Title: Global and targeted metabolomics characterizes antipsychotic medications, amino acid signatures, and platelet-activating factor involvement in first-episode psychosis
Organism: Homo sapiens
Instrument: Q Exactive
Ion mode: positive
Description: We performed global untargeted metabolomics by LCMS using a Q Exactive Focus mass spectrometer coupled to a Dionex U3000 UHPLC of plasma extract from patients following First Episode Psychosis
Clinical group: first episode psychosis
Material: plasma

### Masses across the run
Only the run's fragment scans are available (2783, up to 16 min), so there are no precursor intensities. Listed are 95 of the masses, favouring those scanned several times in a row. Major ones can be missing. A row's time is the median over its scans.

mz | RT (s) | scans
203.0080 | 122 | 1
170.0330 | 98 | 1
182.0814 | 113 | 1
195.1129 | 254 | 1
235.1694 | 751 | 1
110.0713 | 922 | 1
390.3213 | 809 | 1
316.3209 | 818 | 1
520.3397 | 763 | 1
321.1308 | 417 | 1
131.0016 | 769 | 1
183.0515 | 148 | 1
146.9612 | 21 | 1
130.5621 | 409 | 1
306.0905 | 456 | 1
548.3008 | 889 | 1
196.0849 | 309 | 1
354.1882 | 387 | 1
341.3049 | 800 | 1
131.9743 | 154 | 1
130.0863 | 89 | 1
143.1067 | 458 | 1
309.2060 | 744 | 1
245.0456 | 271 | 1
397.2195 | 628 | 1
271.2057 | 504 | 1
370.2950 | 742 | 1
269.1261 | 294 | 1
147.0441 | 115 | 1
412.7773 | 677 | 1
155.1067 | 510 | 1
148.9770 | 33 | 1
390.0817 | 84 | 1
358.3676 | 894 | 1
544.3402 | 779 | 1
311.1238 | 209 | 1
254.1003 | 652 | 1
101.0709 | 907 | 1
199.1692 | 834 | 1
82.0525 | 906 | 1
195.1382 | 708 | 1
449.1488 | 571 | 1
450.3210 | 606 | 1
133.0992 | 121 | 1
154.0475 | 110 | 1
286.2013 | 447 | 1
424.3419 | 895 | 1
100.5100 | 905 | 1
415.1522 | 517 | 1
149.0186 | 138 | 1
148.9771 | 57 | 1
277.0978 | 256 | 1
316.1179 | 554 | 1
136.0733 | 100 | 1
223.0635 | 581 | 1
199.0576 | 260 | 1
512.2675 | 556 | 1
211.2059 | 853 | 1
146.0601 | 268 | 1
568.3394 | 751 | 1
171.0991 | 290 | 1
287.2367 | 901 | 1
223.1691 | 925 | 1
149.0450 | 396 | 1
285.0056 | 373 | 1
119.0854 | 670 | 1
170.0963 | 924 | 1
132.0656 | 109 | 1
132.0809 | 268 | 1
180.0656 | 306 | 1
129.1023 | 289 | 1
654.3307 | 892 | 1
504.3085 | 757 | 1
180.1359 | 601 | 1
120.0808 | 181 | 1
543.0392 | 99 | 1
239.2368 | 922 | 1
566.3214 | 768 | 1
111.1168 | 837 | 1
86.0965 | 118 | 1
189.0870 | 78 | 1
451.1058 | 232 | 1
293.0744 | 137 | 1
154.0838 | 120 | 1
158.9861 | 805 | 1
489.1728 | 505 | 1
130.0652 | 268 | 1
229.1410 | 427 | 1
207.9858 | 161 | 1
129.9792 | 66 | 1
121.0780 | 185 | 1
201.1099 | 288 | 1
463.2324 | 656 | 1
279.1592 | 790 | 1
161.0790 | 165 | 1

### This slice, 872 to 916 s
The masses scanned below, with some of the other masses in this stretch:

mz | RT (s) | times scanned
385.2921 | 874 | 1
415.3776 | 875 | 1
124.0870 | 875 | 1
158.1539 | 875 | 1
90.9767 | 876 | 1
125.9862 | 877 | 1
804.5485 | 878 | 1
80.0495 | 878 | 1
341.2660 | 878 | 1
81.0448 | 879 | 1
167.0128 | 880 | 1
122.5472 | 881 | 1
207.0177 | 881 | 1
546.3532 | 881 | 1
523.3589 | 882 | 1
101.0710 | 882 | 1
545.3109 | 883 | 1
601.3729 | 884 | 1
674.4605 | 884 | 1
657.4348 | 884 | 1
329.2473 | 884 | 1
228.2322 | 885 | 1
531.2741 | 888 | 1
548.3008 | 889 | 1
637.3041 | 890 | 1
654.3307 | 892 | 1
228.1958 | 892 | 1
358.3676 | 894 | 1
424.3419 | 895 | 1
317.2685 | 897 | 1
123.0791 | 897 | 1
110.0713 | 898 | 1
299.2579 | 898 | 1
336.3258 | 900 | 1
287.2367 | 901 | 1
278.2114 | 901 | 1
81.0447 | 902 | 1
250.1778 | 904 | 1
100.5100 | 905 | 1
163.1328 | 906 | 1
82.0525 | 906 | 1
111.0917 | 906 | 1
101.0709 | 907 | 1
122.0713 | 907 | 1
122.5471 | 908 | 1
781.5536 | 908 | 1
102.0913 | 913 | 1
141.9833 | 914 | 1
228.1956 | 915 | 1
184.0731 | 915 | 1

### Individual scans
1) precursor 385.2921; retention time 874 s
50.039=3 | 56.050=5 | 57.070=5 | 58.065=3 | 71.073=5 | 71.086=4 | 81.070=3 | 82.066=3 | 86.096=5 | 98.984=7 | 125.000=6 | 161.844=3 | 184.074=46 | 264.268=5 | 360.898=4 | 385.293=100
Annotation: Low-mass fragments fit 86.096 C5H12N+, 82.066 C5H8N+, 81.070 C6H9+, 71.086 C5H11+, 58.065 C3H8N+, 57.070 C4H9+, 56.050 C3H6N+.

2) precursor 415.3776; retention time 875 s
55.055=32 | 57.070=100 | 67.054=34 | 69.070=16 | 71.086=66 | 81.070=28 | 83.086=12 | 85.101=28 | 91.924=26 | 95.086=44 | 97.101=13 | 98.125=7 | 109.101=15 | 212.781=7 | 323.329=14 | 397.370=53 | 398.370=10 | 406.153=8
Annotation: Probably MG 22:0, C25H50O4, as [M+H]+. (p = 0.85).
Peak assignments: 55.055 = C4H7+; 57.070 = C4H9+; 67.054 = C5H7+; 69.070 = C5H9+; 71.086 = C5H11+; 81.070 = C6H9+; 83.086 = C6H11+; 85.101 = C6H13+; 95.086 = C7H11+; 97.101 = C7H13+; 109.101 = C8H13+; 397.370 = C25H49O3+

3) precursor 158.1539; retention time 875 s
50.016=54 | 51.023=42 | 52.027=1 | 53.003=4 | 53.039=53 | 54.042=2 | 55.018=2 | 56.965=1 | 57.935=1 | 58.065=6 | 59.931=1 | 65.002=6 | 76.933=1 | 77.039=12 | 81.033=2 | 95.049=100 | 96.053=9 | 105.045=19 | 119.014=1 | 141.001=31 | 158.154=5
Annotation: Best ion formula, uncertain: C9H20NO+. This spectrum alone may not be enough to confirm it.

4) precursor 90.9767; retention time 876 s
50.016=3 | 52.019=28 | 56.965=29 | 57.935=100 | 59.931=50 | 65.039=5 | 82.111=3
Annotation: Likely salt cluster ion. (p = 0.80)

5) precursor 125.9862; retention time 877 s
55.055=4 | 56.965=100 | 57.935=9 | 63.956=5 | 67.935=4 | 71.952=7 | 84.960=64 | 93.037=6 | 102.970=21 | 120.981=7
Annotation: Likely inorganic or metal-containing ion. (p = 0.80)

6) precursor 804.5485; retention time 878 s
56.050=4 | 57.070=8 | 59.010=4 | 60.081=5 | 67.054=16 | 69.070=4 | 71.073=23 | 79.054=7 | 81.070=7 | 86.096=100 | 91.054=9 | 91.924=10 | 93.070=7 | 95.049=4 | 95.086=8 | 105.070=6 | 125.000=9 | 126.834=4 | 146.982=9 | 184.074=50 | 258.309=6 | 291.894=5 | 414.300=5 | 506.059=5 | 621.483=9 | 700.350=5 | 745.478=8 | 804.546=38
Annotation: Tentatively the lipid PC 36:4 (C44H80NO8P, [M+Na]+). This spectrum alone may not be enough to confirm it. (p = 0.58).
Peak assignments: 56.050 = C3H6N+; 57.070 = C4H9+; 60.081 = C3H10N+; 67.054 = C5H7+; 69.070 = C5H9+; 79.054 = C6H7+; 81.070 = C6H9+; 86.096 = C5H12N+; 91.054 = C7H7+; 93.070 = C7H9+; 95.049 = C6H7O+; 95.086 = C7H11+; 105.070 = C8H9+; 146.982 = C2H5NaO4P+; 414.300 = C26H40NO3+; 745.478 = C41H71NaO8P+; 804.546 = C44H80NNaO8P+ precursor

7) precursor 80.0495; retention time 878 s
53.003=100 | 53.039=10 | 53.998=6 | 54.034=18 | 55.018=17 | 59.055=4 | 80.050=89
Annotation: Composition C5H6N+; not identified further. A better scan would help confirm this. Much of the strong signal is not assigned to this ion.

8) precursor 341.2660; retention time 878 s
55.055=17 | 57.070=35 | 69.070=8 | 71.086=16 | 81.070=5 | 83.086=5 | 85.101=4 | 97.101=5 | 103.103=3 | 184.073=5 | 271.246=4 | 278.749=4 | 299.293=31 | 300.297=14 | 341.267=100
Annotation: [M+Na]+ of C18H38O4; probably Triethylene Glycol Monododecyl Ether, CCCCCCCCCCCCOCCOCCOCCO or a near isomer. Another ion of the same compound would help confirm this. (p = 0.72).
Peak assignments: 55.055 = C4H7+; 57.070 = C4H9+; 69.070 = C5H9+; 71.086 = C5H11+; 81.070 = C6H9+; 83.086 = C6H11+; 85.101 = C6H13+; 97.101 = C7H13+; 341.267 = C18H38NaO4+ precursor

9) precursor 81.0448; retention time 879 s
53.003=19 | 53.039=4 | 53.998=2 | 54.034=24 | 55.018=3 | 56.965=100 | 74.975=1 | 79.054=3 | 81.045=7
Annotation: Best ion formula, uncertain: C4H5N2+. Much of the strong signal is not assigned to this ion.

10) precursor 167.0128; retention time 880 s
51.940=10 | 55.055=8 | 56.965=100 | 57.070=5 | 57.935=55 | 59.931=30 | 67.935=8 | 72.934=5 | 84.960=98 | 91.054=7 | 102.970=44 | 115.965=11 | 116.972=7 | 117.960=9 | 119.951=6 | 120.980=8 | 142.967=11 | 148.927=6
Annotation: Likely inorganic or metal-containing ion. (p = 0.80)

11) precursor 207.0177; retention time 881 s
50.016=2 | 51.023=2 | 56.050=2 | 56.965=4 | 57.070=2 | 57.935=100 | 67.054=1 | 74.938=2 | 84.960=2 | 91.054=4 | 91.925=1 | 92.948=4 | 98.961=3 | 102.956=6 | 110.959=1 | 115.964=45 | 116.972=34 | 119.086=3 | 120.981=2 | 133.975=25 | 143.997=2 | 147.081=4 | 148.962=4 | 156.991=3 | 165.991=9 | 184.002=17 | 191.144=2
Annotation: Likely inorganic or metal-containing ion. (p = 0.80)

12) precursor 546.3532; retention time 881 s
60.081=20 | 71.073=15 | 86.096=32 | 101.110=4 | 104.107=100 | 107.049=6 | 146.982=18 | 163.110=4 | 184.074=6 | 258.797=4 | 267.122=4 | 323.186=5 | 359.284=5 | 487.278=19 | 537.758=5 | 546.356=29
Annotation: Ion C26H54NNaO7P+, likely [M+Na]+ of C26H54NO7P; structure open. (p = 0.97).
Peak assignments: 60.081 = C3H10N+; 86.096 = C5H12N+; 104.107 = C5H14NO+; 107.049 = C7H7O+; 146.982 = C2H5NaO4P+; 487.278 = C23H45NaO7P+; 546.356 = C26H54NNaO7P+ precursor

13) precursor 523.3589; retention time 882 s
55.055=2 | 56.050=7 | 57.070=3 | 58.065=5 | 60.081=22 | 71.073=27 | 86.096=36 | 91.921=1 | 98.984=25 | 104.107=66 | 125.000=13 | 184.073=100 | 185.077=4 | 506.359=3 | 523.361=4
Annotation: Composition C26H53NO7P+; not identified further. The selected precursor is its M+1 isotope peak. (p = 0.94)

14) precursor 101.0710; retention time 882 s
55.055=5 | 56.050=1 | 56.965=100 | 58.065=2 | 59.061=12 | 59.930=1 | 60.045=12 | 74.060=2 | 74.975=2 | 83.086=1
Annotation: Composition C4H9N2O+; not identified further. Much of the strong signal is not assigned to this ion.

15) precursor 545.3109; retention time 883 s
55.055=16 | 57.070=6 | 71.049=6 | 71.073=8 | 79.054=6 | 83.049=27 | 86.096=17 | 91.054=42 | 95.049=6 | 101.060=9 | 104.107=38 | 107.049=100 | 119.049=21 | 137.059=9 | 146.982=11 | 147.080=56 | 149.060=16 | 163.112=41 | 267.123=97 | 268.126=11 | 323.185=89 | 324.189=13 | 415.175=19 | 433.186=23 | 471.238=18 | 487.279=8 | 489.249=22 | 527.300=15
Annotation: Losses from the precursor: H2O to 527.300, C4H8 to 489.249. Low-mass fragments fit 163.112 C11H15O+, 107.049 C7H7O+, 104.107 C5H14NO+, 101.060 C5H9O2+, 95.049 C6H7O+, 91.054 C7H7+, 86.096 C5H12N+, 83.049 C5H7O+, 79.054 C6H7+, 71.049 C4H7O+, 57.070 C4H9+, 55.055 C4H7+.

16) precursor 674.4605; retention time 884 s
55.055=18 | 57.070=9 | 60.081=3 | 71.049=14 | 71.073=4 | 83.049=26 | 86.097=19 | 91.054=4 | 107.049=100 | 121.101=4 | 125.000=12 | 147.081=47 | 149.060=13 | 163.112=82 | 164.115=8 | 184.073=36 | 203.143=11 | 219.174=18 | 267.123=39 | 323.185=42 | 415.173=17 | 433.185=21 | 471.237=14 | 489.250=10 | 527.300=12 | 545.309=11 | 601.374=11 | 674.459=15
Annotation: Low-mass fragments fit 163.112 C11H15O+, 107.049 C7H7O+, 86.097 C5H12N+, 83.049 C5H7O+, 71.049 C4H7O+, 57.070 C4H9+, 55.055 C4H7+.

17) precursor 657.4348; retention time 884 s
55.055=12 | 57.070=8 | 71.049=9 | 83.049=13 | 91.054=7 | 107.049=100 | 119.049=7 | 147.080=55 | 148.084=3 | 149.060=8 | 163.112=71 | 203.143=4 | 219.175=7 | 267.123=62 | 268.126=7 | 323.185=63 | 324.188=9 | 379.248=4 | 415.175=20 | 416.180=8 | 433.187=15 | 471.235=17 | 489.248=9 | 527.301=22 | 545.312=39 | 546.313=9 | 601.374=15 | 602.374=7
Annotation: Tentatively CC(C)(C)c1cc(CCC(=O)OCC(CO)(CO)COC(=O)CCc2cc(C(C)(C)C)c(O)c(C(C)(C)C)c2)cc(C(C)(C)C)c1O (C39H60O8, [M+H]+). (p = 0.70).
Candidates for C39H60O8 [M+H]+, with the chance of each: CC(C)(C)c1cc(CCC(=O)OCC(CO)(CO)COC(=O)CCc2cc(C(C)(C)C)c(O)c(C(C)(C)C)c2)cc(C(C)(C)C)c1O 0.70; not listed 0.30
Peak assignments: 55.055 = C4H7+; 57.070 = C4H9+; 71.049 = C4H7O+; 83.049 = C5H7O+; 91.054 = C7H7+; 107.049 = C7H7O+; 119.049 = C8H7O+; 147.080 = C10H11O+; 149.060 = C9H9O2+; 163.112 = C11H15O+; 219.175 = C15H23O+; 267.123 = C14H19O5+; 323.185 = C18H27O5+; 415.175 = C23H27O7+; 433.187 = C23H29O8+; 489.248 = C27H37O8+; 527.301 = C31H43O7+; 545.312 = C31H45O8+; 601.374 = C35H53O8+

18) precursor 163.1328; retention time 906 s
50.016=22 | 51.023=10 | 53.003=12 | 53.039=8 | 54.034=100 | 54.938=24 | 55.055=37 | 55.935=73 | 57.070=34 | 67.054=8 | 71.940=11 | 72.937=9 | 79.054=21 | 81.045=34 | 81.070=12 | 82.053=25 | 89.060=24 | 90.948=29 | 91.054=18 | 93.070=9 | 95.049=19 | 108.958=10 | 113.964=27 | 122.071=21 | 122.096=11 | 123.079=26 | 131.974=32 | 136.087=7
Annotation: Best ion formula, uncertain: C8H19O3+. Much of the strong signal is not assigned to this ion.

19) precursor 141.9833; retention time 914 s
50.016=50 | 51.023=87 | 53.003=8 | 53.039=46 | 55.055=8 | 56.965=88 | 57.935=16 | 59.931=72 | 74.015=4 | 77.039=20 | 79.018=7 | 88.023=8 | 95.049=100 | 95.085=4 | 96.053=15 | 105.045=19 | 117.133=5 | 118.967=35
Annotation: Low-mass fragments fit 79.018 C5H3O+.

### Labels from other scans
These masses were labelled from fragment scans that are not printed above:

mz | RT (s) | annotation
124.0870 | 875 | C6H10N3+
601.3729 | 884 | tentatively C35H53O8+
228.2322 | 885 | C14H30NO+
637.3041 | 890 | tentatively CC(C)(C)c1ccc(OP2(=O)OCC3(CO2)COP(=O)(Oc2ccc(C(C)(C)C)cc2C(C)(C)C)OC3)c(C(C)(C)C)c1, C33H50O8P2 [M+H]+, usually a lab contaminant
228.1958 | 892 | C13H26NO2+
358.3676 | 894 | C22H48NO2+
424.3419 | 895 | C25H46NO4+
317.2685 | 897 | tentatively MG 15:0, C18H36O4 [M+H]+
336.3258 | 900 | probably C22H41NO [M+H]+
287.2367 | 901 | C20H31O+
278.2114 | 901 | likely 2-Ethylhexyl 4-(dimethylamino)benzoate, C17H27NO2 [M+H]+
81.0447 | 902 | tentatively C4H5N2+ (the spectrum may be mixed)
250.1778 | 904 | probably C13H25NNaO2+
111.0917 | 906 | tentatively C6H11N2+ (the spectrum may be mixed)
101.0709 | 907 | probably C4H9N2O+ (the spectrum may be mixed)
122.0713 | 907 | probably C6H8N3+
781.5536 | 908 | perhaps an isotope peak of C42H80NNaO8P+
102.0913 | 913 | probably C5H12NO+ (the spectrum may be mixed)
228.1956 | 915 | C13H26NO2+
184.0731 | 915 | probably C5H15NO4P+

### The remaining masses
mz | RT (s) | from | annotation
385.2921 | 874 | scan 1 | unknown
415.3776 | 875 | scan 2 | likely MG 22:0, C25H50O4 [M+H]+
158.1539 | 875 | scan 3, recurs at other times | tentatively C9H20NO+ (perhaps background, or a peak's tail)
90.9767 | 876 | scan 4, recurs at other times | probably a salt cluster ion (perhaps background, or a peak's tail)
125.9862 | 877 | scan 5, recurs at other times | probably an inorganic or metal-containing ion (perhaps background, or a peak's tail)
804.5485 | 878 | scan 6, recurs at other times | tentatively PC 36:4, C44H80NO8P [M+Na]+ (perhaps background, or a peak's tail)
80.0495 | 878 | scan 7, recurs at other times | probably C5H6N+ (the spectrum may be mixed) (perhaps background, or a peak's tail)
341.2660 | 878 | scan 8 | likely Triethylene Glycol Monododecyl Ether or an isomer, C18H38O4 [M+Na]+, usually a lab contaminant
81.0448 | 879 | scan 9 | tentatively C4H5N2+ (the spectrum may be mixed)
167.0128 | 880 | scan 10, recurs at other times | probably an inorganic or metal-containing ion (perhaps background, or a peak's tail)
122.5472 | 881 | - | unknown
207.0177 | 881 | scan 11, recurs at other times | probably an inorganic or metal-containing ion (perhaps background, or a peak's tail)
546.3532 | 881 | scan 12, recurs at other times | probably C26H54NO7P [M+Na]+ (perhaps background, or a peak's tail)
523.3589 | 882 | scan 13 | perhaps an isotope peak of C26H53NO7P+
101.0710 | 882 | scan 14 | probably C4H9N2O+ (the spectrum may be mixed)
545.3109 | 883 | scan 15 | unknown
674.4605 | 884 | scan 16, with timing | probably [M+NH4]+ of the molecule that gives 657.4348 (C39H60O8), usually a lab contaminant
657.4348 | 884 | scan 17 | tentatively CC(C)(C)c1cc(CCC(=O)OCC(CO)(CO)COC(=O)CCc2cc(C(C)(C)C)c(O)c(C(C)(C)C)c2)cc(C(C)(C)C)c1O, C39H60O8 [M+H]+, usually a lab contaminant
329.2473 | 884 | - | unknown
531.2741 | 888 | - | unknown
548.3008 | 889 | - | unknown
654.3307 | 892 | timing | probably [M+NH4]+ of the molecule that gives 637.3041 (C33H50O8P2), usually a lab contaminant
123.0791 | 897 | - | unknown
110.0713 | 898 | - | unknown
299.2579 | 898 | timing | probably [M+H-H2O]+ of the molecule that gives 317.2685 (tentatively MG 15:0)
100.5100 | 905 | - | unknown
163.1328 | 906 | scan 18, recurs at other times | tentatively C8H19O3+ (the spectrum may be mixed) (perhaps background, or a peak's tail)
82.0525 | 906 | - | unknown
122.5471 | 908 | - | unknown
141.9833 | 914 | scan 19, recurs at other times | unknown (perhaps background, or a peak's tail)

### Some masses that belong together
- At 884 s, 2 masses probably come from one molecule, tentatively CC(C)(C)c1cc(CCC(=O)OCC(CO)(CO)COC(=O)CCc2cc(C(C)(C)C)c(O)c(C(C)(C)C)c2)cc(C(C)(C)C)c1O (C39H60O8), usually a lab contaminant: 657.4348 [M+H]+ and 674.4605 [M+NH4]+.
- At 890 s, 2 masses probably come from one molecule, tentatively CC(C)(C)c1ccc(OP2(=O)OCC3(CO2)COP(=O)(Oc2ccc(C(C)(C)C)cc2C(C)(C)C)OC3)c(C(C)(C)C)c1 (C33H50O8P2), usually a lab contaminant: 637.3041 [M+H]+ and 654.3307 [M+NH4]+.
- At 897 s, 2 masses probably come from one molecule, tentatively MG 15:0 (C18H36O4): 317.2685 [M+H]+ and 299.2579 [M+H-H2O]+.